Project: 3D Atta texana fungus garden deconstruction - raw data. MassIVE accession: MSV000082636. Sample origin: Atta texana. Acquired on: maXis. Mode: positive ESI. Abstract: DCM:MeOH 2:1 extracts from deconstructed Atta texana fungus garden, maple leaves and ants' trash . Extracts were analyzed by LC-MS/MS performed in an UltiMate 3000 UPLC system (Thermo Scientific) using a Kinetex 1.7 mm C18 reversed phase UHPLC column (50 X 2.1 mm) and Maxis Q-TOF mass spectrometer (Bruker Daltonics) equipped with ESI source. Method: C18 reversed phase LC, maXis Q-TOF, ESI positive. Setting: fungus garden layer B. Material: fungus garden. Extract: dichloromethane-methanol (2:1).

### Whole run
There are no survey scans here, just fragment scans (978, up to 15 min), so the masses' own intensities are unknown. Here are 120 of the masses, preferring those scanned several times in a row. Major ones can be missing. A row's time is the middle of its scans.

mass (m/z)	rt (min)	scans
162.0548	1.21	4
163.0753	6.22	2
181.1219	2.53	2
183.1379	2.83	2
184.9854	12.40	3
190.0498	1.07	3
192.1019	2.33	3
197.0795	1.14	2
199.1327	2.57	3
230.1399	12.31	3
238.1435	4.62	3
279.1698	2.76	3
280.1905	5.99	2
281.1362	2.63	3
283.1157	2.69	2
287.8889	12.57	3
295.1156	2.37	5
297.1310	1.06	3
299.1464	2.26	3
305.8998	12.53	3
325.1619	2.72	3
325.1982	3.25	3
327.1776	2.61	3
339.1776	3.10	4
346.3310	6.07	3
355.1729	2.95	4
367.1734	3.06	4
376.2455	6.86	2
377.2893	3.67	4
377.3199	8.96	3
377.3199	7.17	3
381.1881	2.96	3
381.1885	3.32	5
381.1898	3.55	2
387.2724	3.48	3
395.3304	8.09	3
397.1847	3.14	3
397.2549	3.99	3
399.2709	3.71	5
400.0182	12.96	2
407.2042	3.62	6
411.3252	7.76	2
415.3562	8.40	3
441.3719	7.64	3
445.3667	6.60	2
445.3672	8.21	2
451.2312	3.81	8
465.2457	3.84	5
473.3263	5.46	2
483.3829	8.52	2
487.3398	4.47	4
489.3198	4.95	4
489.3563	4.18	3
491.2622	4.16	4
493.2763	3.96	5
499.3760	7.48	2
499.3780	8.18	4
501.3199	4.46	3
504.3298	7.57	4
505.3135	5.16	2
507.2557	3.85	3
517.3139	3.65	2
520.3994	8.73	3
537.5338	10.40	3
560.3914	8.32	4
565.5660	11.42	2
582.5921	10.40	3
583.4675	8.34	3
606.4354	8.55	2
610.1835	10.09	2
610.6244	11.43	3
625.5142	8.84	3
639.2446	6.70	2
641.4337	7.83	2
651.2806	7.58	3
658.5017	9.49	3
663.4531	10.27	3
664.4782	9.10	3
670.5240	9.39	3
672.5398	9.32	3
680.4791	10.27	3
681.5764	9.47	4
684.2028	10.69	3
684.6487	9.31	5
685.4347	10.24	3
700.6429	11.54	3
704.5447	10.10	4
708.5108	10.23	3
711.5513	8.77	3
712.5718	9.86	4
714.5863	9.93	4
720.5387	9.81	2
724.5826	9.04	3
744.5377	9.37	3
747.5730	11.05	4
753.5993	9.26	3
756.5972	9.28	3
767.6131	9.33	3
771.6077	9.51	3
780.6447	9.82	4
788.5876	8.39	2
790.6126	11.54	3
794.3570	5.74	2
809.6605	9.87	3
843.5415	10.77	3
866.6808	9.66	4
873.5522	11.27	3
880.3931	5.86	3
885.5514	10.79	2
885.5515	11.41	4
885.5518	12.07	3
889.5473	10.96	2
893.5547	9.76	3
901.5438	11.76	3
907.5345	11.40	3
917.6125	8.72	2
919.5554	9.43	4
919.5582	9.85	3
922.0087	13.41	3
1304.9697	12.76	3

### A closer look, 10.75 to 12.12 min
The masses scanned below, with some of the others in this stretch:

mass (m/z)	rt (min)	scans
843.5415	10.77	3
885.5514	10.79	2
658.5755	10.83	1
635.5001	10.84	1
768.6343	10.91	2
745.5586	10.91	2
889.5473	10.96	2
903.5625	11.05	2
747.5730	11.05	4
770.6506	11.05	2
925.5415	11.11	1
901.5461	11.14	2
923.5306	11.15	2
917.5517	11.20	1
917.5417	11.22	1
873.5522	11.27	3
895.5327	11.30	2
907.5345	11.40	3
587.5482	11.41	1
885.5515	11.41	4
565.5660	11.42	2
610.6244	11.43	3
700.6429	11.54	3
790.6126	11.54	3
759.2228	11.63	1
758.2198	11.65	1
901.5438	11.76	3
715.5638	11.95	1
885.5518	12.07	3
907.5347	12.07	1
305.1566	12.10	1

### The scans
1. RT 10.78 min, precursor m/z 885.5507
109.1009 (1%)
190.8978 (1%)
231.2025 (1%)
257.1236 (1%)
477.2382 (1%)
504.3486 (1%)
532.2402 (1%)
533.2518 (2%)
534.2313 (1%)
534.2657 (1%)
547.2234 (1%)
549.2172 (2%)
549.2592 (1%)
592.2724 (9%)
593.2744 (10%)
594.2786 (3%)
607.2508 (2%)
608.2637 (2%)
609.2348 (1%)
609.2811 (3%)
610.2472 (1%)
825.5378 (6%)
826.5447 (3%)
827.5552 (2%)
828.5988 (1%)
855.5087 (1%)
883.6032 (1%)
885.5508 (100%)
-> Ion formula probably C55H73N4O6+. Confidence 0.69. Likely class: Tetrapyrroles and derivatives.
Structure candidates for C55H72N4O6 [M+H]+, most likely first: 15% C=CC1=C(C)C2=NC1=CC1=NC(=C(CC)C1=CO)C=c1[nH]c3c(c1C)C(=O)C(C(=O)OC)C=3C1=NC(=C2)C(C)C1CCC(=O)OCC=C(C)CCCC(C)CCCC(C)CCCC(C)C | 11% Pheophytin-b, C=Cc1c(C)c2cc3nc(c4c5[nH]c(cc6nc(cc1[nH]2)C(C=O)=C6CC)c(C)c5C(=O)C4C(=O)OC)C(CCC(=O)OCC=C(C)CCCC(C)CCCC(C)CCCC(C)C)C3C | 6% C=CC1=C(CO)c2cc3[nH]c(cc4nc(c5c6[nH]c(cc1n2)c(C)c6C(O)=C5C(=O)OC)C(CCC(=O)OCC=C(C)CCCC(C)CCCC(C)CCCC(C)C)C4C)c(C)c3C=C | 3% CCC1c2cc3[nH]c4c(c3C)C(=O)C(C(=O)OC)=c4c3nc(cc4[nH]c(cc(n2)C1C)c(=C(C)O)c4C)C(C)C3CCC(=O)OCC=C(C)CCCC(C)CCC=C(C)CCC=C(C)C | 65% other
Fragment ions: 885.5508: C55H73N4O6+ precursor | 855.5087: C53H67N4O6+ | 827.5552: C54H73N3O4+• | 609.2811: C36H39N3O6+• | 608.2637: C35H36N4O6+• | 593.2744: C35H37N4O5+ | 549.2592: C34H35N3O4+• | 547.2234: C34H31N2O5+ | 504.3486: C33H46NO3+ | 477.2382: C28H33N2O5+ | 257.1236: C10H17N4O4+ | 109.1009: C8H13+

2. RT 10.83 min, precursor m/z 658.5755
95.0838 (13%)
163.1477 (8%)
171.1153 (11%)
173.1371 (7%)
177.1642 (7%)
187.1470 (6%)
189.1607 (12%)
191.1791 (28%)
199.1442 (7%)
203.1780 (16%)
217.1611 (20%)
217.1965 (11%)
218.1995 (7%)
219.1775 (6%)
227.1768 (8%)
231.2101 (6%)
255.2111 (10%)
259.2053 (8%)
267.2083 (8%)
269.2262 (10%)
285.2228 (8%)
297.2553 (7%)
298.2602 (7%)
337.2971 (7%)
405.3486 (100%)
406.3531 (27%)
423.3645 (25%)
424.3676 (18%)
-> Ion formula probably C42H76NO4+. This scan alone may not settle the call. Some main peaks are unassigned, so the spectrum may be mixed.

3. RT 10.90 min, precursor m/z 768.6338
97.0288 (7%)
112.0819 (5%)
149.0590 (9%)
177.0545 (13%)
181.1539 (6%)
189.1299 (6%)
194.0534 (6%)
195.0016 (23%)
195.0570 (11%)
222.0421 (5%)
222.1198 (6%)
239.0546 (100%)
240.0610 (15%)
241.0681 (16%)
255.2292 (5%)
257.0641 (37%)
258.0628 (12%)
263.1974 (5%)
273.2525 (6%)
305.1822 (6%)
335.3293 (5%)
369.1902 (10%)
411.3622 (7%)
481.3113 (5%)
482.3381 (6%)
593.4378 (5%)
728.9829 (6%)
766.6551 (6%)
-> A weak lead: HexCer 39:1;O3, C45H87NO9, [M+H-H2O]+. Confidence 0.67.
Fragment ions: 411.3622: C29H47O+ | 369.1902: C19H29O7+ | 335.3293: C23H43O+ | 257.0641: C11H13O7+ | 239.0546: C11H11O6+ | 177.0545: C10H9O3+ | 149.0590: C9H9O2+ | 97.0288: C5H5O2+

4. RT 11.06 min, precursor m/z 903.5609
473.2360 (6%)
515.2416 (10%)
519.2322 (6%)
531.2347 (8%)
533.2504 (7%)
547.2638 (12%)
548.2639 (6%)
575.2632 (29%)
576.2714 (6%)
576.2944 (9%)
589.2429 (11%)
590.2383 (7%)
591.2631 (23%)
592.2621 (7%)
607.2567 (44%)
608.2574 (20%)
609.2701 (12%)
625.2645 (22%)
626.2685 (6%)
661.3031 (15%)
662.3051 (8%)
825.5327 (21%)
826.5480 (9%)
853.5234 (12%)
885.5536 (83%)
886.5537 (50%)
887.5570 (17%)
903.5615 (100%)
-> Likely formula C55H74N4O7 ([M+H]+, ion C55H75N4O7+). Confidence 0.81. Likely class: Tetrapyrroles and derivatives.
Structure candidates for C55H74N4O7 [M+H]+, most likely first: 18% C=Cc1c(C)c2cc3nc(c4c5nc(cc6[nH]c(cc1[nH]2)c(C)c6CC)C(C)=C5C(=O)OC4(O)C(=O)OC)C(CCC(=O)OCC=C(C)CCCC(C)CCCC(C)CCCC(C)C)C3C | 3% C=Cc1c(C)c2cc3nc(c4c5[nH]c(cc6nc(cc1[nH]2)C(CO)=C6CC)c(C)c5C(=O)C4(O)C(=O)OC)C(CCC(=O)OCC=C(C)CCCC(C)CCCC(C)CCCC(C)C)C3C (in silico) | 79% other
Fragment ions: 903.5615: C55H75N4O7+ precursor | 885.5536: C55H73N4O6+ | 853.5234: C54H69N4O5+ | 825.5327: C53H69N4O4+ | 661.3031: C39H41N4O6+ | 625.2645: C35H37N4O7+ | 609.2701: C35H37N4O6+ | 607.2567: C35H35N4O6+ | 591.2631: C37H37NO6+• | 589.2429: C35H33N4O5+ | 576.2944: C34H42NO7+ | 575.2632: C35H35N4O4+ | 548.2639: C32H38NO7+ | 533.2504: C32H37O7+ | 531.2347: C32H35O7+

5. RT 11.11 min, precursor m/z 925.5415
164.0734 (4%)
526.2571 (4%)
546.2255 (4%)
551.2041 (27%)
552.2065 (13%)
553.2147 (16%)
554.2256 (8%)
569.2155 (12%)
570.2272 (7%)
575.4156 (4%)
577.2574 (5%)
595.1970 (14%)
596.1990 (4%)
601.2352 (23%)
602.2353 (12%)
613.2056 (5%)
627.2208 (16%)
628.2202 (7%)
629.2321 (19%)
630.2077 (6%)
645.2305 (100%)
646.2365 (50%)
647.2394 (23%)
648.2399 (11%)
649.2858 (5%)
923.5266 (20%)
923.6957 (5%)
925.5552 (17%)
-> Likely formula C55H74N4O7 ([M+Na]+, ion C55H74N4NaO7+). Confidence 0.75. Likely class: Tetrapyrroles and derivatives. This ion alone may not settle the call.
Fragment ions: 925.5552: C55H74N4NaO7+ precursor | 649.2858: C37H42N2NaO7+ | 646.2365: C35H35N4NaO7+• | 645.2305: C35H34N4NaO7+ | 627.2208: C35H32N4NaO6+ | 613.2056: C34H30N4NaO6+ | 602.2353: C35H35N2NaO6+• | 601.2352: C37H33N2O6+ | 569.2155: C33H30N4NaO4+

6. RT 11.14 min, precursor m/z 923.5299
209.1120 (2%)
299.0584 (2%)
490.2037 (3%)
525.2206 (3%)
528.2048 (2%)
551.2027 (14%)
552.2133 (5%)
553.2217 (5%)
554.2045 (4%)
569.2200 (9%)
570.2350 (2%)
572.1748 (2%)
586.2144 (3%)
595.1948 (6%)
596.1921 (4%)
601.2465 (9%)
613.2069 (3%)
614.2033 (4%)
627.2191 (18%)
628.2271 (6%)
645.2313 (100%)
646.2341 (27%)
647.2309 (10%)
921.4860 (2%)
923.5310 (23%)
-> Ion formula probably C55H72N4NaO7+. This scan alone may not settle the call. Confidence 0.72.
Fragment ions: 923.5310: C55H72N4NaO7+ precursor | 628.2271: C37H35NNaO7+ | 627.2191: C35H32N4NaO6+ | 601.2465: C36H33N4O5+ | 595.1948: C34H28N4NaO5+ | 569.2200: C35H29N4O4+

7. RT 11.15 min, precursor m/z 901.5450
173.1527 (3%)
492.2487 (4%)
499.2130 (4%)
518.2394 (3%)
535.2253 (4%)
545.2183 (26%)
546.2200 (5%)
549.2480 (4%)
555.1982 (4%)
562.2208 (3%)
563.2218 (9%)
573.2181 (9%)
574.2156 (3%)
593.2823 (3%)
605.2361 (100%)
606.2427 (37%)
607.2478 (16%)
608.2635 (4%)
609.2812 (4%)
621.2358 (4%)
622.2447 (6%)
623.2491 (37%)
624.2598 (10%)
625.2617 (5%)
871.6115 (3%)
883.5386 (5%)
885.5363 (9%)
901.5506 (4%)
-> Tentatively C=Cc1c(C)c2cc3nc(c4c5[nH]c(cc6nc(cc1[nH]2)C(C=O)=C6CC)c(C)c5C(=O)C4(O)C(=O)OC)C(CCC(=O)OCC=C(C)CCCC(C)CCCC(C)CCCC(C)C)C3C or a related isomer (C55H72N4O7, [M+H]+). Confidence 0.50. Likely class: Tetrapyrroles and derivatives.
Fragment ions: 901.5506: C55H73N4O7+ precursor | 883.5386: C55H71N4O6+ | 623.2491: C35H35N4O7+ | 621.2358: C35H33N4O7+ | 605.2361: C35H33N4O6+ | 549.2480: C33H33N4O4+ | 545.2183: C33H29N4O4+

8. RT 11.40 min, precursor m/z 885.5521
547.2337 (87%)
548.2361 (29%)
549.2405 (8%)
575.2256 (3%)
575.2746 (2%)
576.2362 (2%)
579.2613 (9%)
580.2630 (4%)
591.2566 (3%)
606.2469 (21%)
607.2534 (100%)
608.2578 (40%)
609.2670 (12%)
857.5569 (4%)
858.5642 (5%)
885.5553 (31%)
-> Likely formula C55H72N4O6 ([M+H]+, ion C55H73N4O6+). Confidence 0.90. Likely class: Tetrapyrroles and derivatives.
Fragment ions: 885.5553: C55H73N4O6+ precursor | 857.5569: C54H73N4O5+ | 607.2534: C35H35N4O6+ | 606.2469: C35H34N4O6+• | 579.2613: C34H35N4O5+ | 547.2337: C33H31N4O4+

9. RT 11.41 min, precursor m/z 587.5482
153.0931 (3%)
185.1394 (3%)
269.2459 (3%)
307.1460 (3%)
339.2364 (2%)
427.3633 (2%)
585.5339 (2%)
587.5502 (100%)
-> Composition C36H72N2NaO2+; not identified further. This ion alone may not settle the call.

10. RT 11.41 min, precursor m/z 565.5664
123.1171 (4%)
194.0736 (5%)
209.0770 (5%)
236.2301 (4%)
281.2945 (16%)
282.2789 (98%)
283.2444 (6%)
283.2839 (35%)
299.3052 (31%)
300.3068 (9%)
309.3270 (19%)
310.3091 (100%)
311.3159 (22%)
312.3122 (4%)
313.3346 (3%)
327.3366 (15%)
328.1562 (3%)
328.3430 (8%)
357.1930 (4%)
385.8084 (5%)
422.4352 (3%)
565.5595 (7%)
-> Likely N-[2-(hexadecanoylamino)ethyl]octadecanamide, CCCCCCCCCCCCCCCCCC(=O)NCCNC(=O)CCCCCCCCCCCCCCC or a close isomer (C36H72N2O2, [M+H]+). Confidence 0.72.
Fragment ions: 565.5595: C36H73N2O2+ precursor | 327.3366: C20H43N2O+ | 310.3091: C20H40NO+ | 309.3270: C20H41N2+ | 299.3052: C18H39N2O+ | 282.2789: C18H36NO+ | 281.2945: C18H37N2+ | 123.1171: C9H15+

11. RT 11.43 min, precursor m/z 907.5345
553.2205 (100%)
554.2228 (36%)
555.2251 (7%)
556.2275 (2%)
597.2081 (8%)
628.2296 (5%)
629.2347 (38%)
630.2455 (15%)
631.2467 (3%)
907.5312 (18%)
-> Comes out with scan 8, and together they fit one molecule, C55H72N4O6, as [M+H]+ there and [M+Na]+ here. So this ion is probably C55H72N4NaO6+.
Structure candidates for C55H72N4O6 [M+Na]+, most likely first: 13% Pheophytin-b, C=Cc1c(C)c2cc3nc(c4c5[nH]c(cc6nc(cc1[nH]2)C(C=O)=C6CC)c(C)c5C(=O)C4C(=O)OC)C(CCC(=O)OCC=C(C)CCCC(C)CCCC(C)CCCC(C)C)C3C | 87% other
Fragment ions: 907.5312: C55H72N4NaO6+ precursor | 629.2347: C35H34N4NaO6+ | 597.2081: C34H30N4NaO5+

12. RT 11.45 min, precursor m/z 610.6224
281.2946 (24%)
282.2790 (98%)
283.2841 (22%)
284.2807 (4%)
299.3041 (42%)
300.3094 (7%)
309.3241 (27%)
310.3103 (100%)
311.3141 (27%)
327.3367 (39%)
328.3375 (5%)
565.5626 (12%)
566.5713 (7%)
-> Formula candidates: C38H80N3O2+, score 0.15.

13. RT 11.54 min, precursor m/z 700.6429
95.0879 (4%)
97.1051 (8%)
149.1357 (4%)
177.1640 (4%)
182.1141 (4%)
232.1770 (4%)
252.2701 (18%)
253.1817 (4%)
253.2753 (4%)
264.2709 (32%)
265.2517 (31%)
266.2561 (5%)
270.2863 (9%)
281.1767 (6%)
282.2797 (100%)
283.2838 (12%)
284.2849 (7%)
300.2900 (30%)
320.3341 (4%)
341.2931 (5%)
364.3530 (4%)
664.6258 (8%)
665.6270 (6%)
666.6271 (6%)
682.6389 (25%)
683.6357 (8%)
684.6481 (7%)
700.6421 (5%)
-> Likely formula C42H85NO6 ([M+H]+, ion C42H86NO6+). Confidence 0.83. Likely class: Sphingolipids.
Fragment ions: 700.6421: C42H86NO6+ precursor | 664.6258: C42H82NO4+ | 300.2900: C18H38NO2+ | 282.2797: C18H36NO+ | 265.2517: C18H33O+

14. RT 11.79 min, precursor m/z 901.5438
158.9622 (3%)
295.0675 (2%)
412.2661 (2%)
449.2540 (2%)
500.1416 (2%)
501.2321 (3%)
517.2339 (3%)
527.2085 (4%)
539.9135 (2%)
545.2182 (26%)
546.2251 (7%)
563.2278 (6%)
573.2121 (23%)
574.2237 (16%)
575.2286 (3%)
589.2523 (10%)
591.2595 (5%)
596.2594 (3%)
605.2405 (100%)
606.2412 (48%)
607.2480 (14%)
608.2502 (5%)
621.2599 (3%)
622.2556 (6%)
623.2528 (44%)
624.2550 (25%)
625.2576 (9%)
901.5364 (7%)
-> Tentatively C=Cc1c(C)c2cc3nc(c4c5[nH]c(cc6nc(cc1[nH]2)C(C=O)=C6CC)c(C)c5C(=O)C4(O)C(=O)OC)C(CCC(=O)OCC=C(C)CCCC(C)CCCC(C)CCCC(C)C)C3C or a related isomer (C55H72N4O7, [M+H]+). Confidence 0.51. Likely class: Tetrapyrroles and derivatives.
Fragment ions: 901.5364: C55H73N4O7+ precursor | 624.2550: C35H36N4O7+• | 622.2556: C36H36N3O7+ | 605.2405: C35H33N4O6+ | 591.2595: C35H35N4O5+ | 574.2237: C36H32NO6+ | 573.2121: C34H29N4O5+ | 563.2278: C33H31N4O5+ | 545.2182: C33H29N4O4+

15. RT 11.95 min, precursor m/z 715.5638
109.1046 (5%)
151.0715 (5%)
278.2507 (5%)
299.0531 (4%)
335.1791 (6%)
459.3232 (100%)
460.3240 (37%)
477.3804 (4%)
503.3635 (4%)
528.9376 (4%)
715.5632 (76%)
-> Ion formula probably C46H76NaO4+. This ion alone may not settle the call. Confidence 0.75.
Fragment ions: 715.5632: C46H76NaO4+ precursor | 459.3232: C30H44NaO2+

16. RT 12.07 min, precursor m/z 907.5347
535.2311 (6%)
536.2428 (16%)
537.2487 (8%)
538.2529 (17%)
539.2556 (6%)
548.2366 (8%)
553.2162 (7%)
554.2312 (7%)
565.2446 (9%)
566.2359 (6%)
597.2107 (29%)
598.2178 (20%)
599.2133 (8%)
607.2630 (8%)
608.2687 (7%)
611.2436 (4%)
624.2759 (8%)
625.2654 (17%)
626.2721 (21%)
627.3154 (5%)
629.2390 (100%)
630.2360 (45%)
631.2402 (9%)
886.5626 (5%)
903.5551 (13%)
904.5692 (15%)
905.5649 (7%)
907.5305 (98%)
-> Ion formula probably C55H72N4NaO6+.

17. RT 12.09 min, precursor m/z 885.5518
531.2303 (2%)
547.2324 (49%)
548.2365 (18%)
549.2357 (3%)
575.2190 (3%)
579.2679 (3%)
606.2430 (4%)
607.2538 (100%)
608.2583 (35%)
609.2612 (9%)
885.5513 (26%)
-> Likely formula C55H72N4O6 ([M+H]+, ion C55H73N4O6+). Confidence 0.90. Likely class: Tetrapyrroles and derivatives.
Fragment ions: 885.5513: C55H73N4O6+ precursor | 607.2538: C35H35N4O6+ | 547.2324: C33H31N4O4+

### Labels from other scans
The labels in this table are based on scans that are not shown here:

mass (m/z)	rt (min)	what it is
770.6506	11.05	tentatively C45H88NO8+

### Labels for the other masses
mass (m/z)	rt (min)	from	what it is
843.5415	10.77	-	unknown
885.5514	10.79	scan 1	tentatively C55H73N4O6+
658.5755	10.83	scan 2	tentatively C42H76NO4+ (the spectrum may be mixed)
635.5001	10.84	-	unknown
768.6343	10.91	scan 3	tentatively HexCer 39:1;O3, C45H87NO9 [M+H-H2O]+
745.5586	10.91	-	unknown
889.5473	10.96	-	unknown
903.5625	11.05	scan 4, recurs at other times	probably C55H74N4O7 [M+H]+ (perhaps background, or a peak's tail)
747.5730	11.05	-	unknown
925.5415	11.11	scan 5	probably C55H74N4O7 [M+Na]+
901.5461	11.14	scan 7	tentatively C=Cc1c(C)c2cc3nc(c4c5[nH]c(cc6nc(cc1[nH]2)C(C=O)=C6CC)c(C)c5C(=O)C4(O)C(=O)OC)C(CCC(=O)OCC=C(C)CCCC(C)CCCC(C)CCCC(C)C)C3C or an isomer, C55H72N4O7 [M+H]+
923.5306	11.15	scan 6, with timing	probably [M+Na]+ of the molecule that gives 901.5461 (C55H72N4O7)
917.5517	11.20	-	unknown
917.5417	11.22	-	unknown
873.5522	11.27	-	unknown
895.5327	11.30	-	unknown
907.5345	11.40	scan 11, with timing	probably [M+Na]+ of the molecule that gives 885.5515 (C55H72N4O6)
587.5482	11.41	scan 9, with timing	probably [M+Na]+ of the molecule that gives 565.5660 (likely N-[2-(hexadecanoylamino)ethyl]octadecanamide or an isomer), usually a lab contaminant
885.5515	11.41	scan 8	probably C55H72N4O6 [M+H]+
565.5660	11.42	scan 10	likely N-[2-(hexadecanoylamino)ethyl]octadecanamide or an isomer, C36H72N2O2 [M+H]+, usually a lab contaminant
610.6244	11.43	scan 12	unknown
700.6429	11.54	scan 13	probably C42H85NO6 [M+H]+
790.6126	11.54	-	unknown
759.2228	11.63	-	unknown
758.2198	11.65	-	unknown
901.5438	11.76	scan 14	tentatively C=Cc1c(C)c2cc3nc(c4c5[nH]c(cc6nc(cc1[nH]2)C(C=O)=C6CC)c(C)c5C(=O)C4(O)C(=O)OC)C(CCC(=O)OCC=C(C)CCCC(C)CCCC(C)CCCC(C)C)C3C or an isomer, C55H72N4O7 [M+H]+
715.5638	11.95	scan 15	tentatively C46H76NaO4+
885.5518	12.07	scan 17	probably C55H72N4O6 [M+H]+
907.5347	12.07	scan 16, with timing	probably [M+Na]+ of the molecule that gives 885.5518 (C55H72N4O6)
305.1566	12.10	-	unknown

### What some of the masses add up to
- At 11.14 min, 2 masses probably come from one molecule, tentatively C=Cc1c(C)c2cc3nc(c4c5[nH]c(cc6nc(cc1[nH]2)C(C=O)=C6CC)c(C)c5C(=O)C4(O)C(=O)OC)C(CCC(=O)OCC=C(C)CCCC(C)CCCC(C)CCCC(C)C)C3C or an isomer (C55H72N4O7): 901.5461 [M+H]+ and 923.5306 [M+Na]+.
- At 11.41 min, 2 masses probably come from one molecule, C55H72N4O6: 885.5515 [M+H]+ and 907.5345 [M+Na]+.
- At 11.42 min, 2 masses probably come from one molecule, likely N-[2-(hexadecanoylamino)ethyl]octadecanamide or an isomer (C36H72N2O2), usually a lab contaminant: 565.5660 [M+H]+ and 587.5482 [M+Na]+.
- At 12.07 min, 2 masses probably come from one molecule, C55H72N4O6: 885.5518 [M+H]+ and 907.5347 [M+Na]+.